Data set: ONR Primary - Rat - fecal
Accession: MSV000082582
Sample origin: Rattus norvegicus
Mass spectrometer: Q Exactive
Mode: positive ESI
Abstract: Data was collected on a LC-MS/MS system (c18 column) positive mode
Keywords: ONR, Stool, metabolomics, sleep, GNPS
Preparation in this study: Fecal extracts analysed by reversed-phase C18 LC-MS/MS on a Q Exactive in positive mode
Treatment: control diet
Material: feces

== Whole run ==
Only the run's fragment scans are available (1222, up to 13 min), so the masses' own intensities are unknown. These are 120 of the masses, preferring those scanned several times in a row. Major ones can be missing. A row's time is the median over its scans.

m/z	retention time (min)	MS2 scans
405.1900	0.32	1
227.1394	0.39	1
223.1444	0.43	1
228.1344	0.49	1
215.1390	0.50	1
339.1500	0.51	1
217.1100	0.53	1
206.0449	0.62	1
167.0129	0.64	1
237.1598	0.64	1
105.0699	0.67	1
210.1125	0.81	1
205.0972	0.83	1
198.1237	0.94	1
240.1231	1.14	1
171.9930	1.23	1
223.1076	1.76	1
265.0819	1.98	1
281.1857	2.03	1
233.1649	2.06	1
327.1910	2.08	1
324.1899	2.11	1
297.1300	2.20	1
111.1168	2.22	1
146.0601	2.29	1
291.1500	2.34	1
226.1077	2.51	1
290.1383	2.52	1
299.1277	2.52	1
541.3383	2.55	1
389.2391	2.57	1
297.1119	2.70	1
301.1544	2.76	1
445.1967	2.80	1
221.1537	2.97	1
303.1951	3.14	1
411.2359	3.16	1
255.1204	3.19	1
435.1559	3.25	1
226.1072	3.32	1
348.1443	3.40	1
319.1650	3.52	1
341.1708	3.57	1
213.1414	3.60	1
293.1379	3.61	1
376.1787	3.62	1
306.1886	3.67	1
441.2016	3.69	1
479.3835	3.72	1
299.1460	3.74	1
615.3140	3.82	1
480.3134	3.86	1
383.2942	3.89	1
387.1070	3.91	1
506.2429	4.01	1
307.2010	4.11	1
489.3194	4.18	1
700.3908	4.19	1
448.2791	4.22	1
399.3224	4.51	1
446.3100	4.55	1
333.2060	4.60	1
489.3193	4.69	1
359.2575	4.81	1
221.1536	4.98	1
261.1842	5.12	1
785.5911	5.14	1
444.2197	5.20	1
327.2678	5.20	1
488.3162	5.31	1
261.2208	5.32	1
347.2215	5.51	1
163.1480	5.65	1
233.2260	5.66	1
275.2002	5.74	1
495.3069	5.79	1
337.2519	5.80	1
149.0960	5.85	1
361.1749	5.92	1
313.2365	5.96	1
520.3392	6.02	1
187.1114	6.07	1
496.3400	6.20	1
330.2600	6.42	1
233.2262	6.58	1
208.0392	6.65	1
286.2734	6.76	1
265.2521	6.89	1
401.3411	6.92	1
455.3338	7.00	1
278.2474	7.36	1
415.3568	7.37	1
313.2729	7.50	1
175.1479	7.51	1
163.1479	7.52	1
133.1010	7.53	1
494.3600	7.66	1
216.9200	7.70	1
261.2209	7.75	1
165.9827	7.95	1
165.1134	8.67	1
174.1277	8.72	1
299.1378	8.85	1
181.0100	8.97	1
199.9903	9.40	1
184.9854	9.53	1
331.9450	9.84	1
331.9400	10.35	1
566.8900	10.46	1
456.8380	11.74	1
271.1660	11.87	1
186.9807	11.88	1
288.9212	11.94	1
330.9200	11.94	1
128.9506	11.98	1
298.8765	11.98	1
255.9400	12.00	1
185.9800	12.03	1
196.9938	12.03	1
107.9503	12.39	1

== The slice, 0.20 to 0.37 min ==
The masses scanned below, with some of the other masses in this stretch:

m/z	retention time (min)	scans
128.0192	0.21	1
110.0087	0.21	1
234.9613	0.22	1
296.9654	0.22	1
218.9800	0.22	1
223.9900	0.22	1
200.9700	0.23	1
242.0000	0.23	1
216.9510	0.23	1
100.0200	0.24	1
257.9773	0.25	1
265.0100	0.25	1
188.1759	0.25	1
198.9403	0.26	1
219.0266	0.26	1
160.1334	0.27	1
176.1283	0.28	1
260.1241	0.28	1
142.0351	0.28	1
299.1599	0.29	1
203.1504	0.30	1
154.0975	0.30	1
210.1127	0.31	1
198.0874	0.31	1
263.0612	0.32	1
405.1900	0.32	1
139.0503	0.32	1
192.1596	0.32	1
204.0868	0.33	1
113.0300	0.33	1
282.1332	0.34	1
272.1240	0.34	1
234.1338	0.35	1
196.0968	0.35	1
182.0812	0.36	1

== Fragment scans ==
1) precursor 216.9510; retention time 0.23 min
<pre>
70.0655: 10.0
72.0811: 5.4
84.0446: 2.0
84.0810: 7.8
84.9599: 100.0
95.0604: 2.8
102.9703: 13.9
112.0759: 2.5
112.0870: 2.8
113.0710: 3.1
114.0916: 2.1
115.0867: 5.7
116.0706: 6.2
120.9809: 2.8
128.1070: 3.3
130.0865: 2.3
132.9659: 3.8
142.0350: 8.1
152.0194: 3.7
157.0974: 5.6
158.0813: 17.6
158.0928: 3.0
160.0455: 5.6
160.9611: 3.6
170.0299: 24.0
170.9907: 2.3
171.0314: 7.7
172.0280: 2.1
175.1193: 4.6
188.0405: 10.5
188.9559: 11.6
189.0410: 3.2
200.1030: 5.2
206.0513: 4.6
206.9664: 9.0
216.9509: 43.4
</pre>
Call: Reads as inorganic or metal-containing ion. This scan alone may not settle the call.

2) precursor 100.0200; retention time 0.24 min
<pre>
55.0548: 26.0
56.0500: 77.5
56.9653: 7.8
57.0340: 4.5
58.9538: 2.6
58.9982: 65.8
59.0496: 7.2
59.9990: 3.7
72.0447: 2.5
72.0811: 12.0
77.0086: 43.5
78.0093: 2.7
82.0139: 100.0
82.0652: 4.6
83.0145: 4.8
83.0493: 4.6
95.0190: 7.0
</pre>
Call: No confident match or formula.

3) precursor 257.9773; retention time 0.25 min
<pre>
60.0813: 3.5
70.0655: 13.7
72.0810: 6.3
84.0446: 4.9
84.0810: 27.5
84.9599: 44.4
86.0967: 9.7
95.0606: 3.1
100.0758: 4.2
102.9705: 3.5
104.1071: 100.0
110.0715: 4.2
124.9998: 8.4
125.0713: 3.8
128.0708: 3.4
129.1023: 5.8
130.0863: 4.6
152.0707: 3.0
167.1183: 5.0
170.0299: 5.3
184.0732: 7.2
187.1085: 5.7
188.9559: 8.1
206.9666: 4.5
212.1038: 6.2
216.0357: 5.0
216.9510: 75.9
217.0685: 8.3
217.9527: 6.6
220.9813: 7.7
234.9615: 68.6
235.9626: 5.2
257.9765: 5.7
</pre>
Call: Unassigned.

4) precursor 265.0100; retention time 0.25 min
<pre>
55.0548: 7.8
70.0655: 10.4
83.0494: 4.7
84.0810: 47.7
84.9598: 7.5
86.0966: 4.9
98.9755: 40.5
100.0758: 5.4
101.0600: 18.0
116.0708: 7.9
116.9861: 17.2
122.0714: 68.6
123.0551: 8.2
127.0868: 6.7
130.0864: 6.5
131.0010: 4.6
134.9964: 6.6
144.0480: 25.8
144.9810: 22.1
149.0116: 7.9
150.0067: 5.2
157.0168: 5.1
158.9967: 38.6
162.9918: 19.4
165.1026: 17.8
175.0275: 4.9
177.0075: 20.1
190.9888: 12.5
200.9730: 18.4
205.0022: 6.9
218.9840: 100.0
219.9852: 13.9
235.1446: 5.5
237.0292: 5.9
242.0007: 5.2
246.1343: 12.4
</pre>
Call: Low-mass fragments fit 101.0600 C5H9O2+, 55.0548 C4H7+.

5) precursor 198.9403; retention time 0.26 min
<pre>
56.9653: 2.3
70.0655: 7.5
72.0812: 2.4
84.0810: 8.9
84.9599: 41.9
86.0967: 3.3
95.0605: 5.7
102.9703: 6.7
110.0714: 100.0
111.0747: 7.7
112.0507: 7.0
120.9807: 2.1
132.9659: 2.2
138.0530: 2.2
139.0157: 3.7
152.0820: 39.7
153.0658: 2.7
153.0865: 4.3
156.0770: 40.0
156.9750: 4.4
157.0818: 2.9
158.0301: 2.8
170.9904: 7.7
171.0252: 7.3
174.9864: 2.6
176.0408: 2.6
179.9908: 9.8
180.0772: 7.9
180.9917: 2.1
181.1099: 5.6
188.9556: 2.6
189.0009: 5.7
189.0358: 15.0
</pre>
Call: Reads as calcium adduct ion (CaCH3O9+).

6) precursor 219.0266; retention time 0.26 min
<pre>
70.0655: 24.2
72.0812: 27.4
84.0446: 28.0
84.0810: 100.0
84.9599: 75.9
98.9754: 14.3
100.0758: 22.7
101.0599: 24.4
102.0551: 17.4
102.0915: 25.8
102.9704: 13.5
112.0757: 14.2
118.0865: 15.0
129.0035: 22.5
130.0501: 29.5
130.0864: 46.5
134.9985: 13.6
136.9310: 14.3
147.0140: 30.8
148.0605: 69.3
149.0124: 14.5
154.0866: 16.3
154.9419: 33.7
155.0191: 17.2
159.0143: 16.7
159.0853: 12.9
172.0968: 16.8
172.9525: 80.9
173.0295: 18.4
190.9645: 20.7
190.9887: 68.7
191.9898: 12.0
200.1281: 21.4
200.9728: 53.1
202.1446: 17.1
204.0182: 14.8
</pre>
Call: Low-mass fragments fit 130.0501 C5H8NO3+, 102.0551 C4H8NO2+, 84.0446 C4H6NO+, 70.0655 C4H8N+. Often a marker: 84.0446 (glutamate or glutamine fragment), 70.0655 (proline immonium); isomers are possible.

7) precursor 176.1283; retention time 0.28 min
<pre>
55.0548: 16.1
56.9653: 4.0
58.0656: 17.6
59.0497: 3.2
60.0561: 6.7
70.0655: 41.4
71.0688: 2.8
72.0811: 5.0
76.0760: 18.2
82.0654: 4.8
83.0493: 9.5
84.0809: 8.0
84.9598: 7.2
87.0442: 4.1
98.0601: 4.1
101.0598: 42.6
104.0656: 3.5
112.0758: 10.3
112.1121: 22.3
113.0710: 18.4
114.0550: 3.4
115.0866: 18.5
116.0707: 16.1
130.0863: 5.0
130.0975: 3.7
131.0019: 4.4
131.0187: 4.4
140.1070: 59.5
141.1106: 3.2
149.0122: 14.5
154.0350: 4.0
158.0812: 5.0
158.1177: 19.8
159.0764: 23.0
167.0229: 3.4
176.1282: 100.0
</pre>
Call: [M+H]+ of C8H17NO3; best candidate, uncertain: 5-(2-hydroxypropylamino)pentanoic acid, CC(O)CNCCCCC(=O)O.
Peak assignments:
  55.0548 C4H7+
  58.0656 C3H8N+
  59.0497 C3H7O+
  70.0655 C4H8N+
  72.0811 C4H10N+
  76.0760 C3H10NO+
  82.0654 C5H8N+
  83.0493 C5H7O+
  84.0809 C5H10N+
  87.0442 C4H7O2+
  98.0601 C5H8NO+
  101.0598 C5H9O2+
  112.0758 C6H10NO+
  112.1121 C7H14N+
  114.0550 C5H8NO2+
  116.0707 C5H10NO2+
  130.0863 C6H12NO2+
  140.1070 C8H14NO+
  158.1177 C8H16NO2+
  176.1282 C8H18NO3+ (precursor)
Ranked candidates for C8H17NO3 [M+H]+:
  5-(2-hydroxypropylamino)pentanoic acid, CC(O)CNCCCCC(=O)O 0.61
  5-(3-hydroxypropylamino)pentanoic acid, O=C(O)CCCCNCCCO 0.09
  other 0.30

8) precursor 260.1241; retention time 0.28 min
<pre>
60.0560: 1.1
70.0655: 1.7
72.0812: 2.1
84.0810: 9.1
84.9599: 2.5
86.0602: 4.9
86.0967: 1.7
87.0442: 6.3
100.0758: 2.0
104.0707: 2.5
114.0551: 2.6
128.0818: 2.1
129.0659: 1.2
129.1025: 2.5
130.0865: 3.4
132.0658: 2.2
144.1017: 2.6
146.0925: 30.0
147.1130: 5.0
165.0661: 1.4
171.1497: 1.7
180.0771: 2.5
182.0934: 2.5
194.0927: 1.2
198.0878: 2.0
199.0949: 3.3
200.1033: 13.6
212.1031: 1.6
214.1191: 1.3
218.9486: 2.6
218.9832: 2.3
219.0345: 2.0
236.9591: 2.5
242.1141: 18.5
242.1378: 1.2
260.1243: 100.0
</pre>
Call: Composition C10H18N3O5+; not identified further.
Peak assignments:
  70.0655 C4H8N+
  72.0812 C4H10N+
  84.0810 C5H10N+
  86.0602 C4H8NO+
  86.0967 C5H12N+
  87.0442 C4H7O2+
  100.0758 C5H10NO+
  104.0707 C4H10NO2+
  114.0551 C5H8NO2+
  128.0818 C5H10N3O+
  129.0659 C5H9N2O2+
  129.1025 C6H13N2O+
  130.0865 C6H12NO2+
  132.0658 C5H10NO3+
  144.1017 C7H14NO2+
  146.0925 C5H12N3O2+
  147.1130 C6H15N2O2+
  165.0661 C8H9N2O2+
  180.0771 C8H10N3O2+
  182.0934 C8H12N3O2+
  194.0927 C9H12N3O2+
  198.0878 C8H12N3O3+
  199.0949 C8H13N3O3+•
  200.1033 C8H14N3O3+
  212.1031 C9H14N3O3+
  214.1191 C9H16N3O3+
  242.1141 C10H16N3O4+
  260.1243 C10H18N3O5+ (precursor)

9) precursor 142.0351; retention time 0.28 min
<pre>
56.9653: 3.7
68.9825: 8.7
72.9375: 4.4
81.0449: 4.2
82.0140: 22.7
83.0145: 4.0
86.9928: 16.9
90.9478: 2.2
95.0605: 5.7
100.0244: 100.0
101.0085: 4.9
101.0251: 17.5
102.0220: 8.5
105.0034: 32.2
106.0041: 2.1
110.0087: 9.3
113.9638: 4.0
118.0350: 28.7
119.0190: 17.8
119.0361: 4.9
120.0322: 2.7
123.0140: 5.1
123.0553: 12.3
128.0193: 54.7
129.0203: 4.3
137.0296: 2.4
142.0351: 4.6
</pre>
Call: Reads as magnesium adduct ion (MgC4H8NO3+). This scan alone may not settle the call.

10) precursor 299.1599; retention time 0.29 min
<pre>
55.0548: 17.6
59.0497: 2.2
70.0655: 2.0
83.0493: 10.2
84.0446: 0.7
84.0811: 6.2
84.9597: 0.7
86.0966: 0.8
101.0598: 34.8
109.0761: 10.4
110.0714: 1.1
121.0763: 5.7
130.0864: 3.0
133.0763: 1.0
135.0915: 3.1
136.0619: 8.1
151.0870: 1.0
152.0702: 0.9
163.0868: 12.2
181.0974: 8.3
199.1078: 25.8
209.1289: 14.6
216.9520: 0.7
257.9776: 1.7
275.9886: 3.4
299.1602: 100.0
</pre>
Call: C14H23N2O5+ fits the precursor's mass; [M+H]+ of C14H22N2O5. Structure not assigned.
Peak assignments:
  55.0548 C4H7+
  59.0497 C3H7O+
  70.0655 C4H8N+
  83.0493 C5H7O+
  84.0811 C5H10N+
  101.0598 C5H9O2+
  109.0761 C6H9N2+
  121.0763 C7H9N2+
  130.0864 C6H12NO2+
  135.0915 C8H11N2+
  163.0868 C9H11N2O+
  181.0974 C9H13N2O2+
  199.1078 C9H15N2O3+
  209.1289 C11H17N2O2+
  299.1602 C14H23N2O5+ (precursor)

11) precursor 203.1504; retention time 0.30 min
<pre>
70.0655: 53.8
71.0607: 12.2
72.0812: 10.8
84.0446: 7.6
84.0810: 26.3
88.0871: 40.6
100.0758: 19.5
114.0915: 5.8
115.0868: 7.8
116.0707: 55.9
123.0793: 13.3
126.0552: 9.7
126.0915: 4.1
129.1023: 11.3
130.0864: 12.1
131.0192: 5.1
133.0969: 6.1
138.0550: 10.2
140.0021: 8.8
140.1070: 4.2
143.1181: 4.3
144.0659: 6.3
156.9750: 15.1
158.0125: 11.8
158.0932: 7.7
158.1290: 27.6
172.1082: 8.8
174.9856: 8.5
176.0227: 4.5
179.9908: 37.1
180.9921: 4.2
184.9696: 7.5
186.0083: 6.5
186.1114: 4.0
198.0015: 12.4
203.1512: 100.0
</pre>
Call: Likely formula C8H18N4O2 ([M+H]+, ion C8H19N4O2+).
Peak assignments:
  70.0655 C4H8N+
  71.0607 C3H7N2+
  72.0812 C4H10N+
  84.0446 C4H6NO+
  84.0810 C5H10N+
  88.0871 C3H10N3+
  100.0758 C5H10NO+
  114.0915 C6H12NO+
  115.0868 C5H11N2O+
  116.0707 C5H10NO2+
  123.0793 C6H9N3+•
  126.0915 C7H12NO+
  129.1023 C6H13N2O+
  130.0864 C6H12NO2+
  133.0969 C5H13N2O2+
  143.1181 C7H15N2O+
  158.0932 C6H12N3O2+
  158.1290 C7H16N3O+
  172.1082 C7H14N3O2+
  203.1512 C8H19N4O2+ (precursor)
Ranked candidates for C8H18N4O2 [M+H]+:
  Symmetric dimethylarginine, CN=C(NC)NCCCC(N)C(=O)O 0.10
  other 0.90

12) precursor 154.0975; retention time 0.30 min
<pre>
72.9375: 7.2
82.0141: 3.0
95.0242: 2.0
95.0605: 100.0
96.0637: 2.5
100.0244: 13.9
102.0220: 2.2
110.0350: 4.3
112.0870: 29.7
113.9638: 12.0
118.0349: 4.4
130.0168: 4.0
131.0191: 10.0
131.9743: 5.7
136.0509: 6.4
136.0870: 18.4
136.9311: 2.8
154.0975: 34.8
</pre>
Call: Tentative composition C7H12N3O+. Another ion of the same compound would help confirm this.
Peak assignments:
  95.0605 C5H7N2+
  110.0350 C4H4N3O+
  112.0870 C5H10N3+
  136.0870 C7H10N3+
  154.0975 C7H12N3O+ (precursor)

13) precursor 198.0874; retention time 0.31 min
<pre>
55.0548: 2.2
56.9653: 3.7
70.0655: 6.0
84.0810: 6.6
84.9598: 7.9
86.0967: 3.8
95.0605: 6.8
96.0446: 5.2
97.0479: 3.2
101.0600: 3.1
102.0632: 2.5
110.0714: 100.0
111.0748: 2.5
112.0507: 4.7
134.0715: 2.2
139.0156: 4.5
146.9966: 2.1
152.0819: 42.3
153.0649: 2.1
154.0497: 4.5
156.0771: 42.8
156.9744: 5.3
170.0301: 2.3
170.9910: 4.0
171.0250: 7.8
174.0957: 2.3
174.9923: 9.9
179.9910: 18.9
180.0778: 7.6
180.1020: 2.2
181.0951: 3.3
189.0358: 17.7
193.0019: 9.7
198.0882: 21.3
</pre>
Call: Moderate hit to N-Acetylhistidine, CC(=O)NC(Cc1cnc[nH]1)C(=O)O; C8H11N3O3 as [M+H]+. The formula is firmer than the structure.
Peak assignments:
  95.0605 C5H7N2+
  110.0714 C5H8N3+
  134.0715 C7H8N3+
  152.0819 C7H10N3O+
  156.0771 C6H10N3O2+
  180.0778 C8H10N3O2+
  198.0882 C8H12N3O3+ (precursor)

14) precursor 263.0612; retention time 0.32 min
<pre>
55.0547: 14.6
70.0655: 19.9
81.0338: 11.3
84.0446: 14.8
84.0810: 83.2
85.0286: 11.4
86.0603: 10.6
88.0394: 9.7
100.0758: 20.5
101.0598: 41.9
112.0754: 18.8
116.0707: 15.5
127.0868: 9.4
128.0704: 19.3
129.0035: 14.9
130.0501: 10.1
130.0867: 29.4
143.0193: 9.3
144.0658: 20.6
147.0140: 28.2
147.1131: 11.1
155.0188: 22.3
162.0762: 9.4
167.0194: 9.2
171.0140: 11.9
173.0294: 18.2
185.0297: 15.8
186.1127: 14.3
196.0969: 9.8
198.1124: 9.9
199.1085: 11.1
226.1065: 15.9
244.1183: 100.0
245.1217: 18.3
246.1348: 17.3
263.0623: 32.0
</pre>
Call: Low-mass fragments fit 84.0446 C4H6NO+, 70.0655 C4H8N+, 55.0547 C4H7+. Often a marker: 70.0655 (proline immonium); isomers are possible.

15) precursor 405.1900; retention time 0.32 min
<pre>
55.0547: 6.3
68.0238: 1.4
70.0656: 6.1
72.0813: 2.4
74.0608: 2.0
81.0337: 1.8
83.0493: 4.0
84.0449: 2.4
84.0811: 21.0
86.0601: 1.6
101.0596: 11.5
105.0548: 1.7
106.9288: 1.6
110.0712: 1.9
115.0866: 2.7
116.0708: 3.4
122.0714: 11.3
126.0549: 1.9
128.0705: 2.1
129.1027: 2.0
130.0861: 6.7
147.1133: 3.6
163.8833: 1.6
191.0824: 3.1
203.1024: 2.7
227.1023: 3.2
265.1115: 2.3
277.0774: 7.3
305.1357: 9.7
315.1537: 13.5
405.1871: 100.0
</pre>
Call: Low-mass fragments fit 129.1027 C6H13N2O+, 122.0714 C6H8N3+, 116.0708 C5H10NO2+, 115.0866 C5H11N2O+, 110.0712 C5H8N3+, 105.0548 C4H9O3+, 86.0601 C4H8NO+, 84.0811 C5H10N+, 84.0449 C4H6NO+, 83.0493 C5H7O+, 81.0337 C5H5O+, 74.0608 C3H8NO+, 72.0813 C4H10N+, 70.0656 C4H8N+, 68.0238 C2H2N3+, 55.0547 C4H7+. Often a marker: 84.0811 (lysine or pipecolate immonium), 70.0656 (proline immonium); isomers are possible.

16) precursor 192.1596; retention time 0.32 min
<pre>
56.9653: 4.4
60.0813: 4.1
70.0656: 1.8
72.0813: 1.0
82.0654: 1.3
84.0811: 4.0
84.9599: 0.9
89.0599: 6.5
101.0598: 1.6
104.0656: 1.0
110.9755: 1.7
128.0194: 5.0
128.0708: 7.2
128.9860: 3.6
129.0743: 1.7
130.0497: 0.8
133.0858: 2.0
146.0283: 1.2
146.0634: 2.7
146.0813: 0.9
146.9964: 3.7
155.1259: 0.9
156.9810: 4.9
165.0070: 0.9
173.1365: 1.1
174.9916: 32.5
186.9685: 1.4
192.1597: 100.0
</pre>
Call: Composition C9H22NO3+; not identified further.

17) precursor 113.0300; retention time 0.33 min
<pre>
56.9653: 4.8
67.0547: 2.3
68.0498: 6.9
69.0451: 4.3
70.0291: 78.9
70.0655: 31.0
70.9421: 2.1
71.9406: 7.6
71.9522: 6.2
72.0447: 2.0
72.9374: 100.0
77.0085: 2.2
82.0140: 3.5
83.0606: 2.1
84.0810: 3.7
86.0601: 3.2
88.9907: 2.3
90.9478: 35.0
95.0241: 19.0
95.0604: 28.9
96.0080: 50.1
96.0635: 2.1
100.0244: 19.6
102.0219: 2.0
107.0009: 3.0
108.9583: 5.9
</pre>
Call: Low-mass fragments fit 68.0498 C4H6N+.

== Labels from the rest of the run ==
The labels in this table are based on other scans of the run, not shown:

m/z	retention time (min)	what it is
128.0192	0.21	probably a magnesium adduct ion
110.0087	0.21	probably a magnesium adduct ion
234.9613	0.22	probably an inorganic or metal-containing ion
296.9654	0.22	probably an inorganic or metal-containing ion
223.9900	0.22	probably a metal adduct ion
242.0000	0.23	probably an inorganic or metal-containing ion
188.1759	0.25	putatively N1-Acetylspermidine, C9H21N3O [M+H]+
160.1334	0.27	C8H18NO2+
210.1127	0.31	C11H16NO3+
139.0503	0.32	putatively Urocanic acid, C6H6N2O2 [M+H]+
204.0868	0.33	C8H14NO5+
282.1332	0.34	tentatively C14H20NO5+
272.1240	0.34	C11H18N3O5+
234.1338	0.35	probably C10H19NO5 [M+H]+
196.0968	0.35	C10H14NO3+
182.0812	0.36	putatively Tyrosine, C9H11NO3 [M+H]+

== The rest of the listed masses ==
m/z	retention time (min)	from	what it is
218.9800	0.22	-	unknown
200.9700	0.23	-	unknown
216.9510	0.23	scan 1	probably an inorganic or metal-containing ion
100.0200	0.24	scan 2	unknown
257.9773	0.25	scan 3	unknown
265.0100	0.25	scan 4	unknown
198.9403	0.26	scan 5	probably a calcium adduct ion
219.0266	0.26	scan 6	unknown
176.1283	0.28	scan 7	tentatively 5-(2-hydroxypropylamino)pentanoic acid, C8H17NO3 [M+H]+
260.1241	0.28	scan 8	C10H18N3O5+
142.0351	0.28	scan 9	probably a magnesium adduct ion
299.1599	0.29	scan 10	probably C14H22N2O5 [M+H]+
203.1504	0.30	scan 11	probably C8H18N4O2 [M+H]+
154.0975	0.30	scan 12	tentatively C7H12N3O+
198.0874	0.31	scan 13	tentatively N-Acetylhistidine or an isomer, C8H11N3O3 [M+H]+
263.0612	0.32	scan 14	unknown
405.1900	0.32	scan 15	unknown
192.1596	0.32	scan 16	probably C9H22NO3+
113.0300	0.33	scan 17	unknown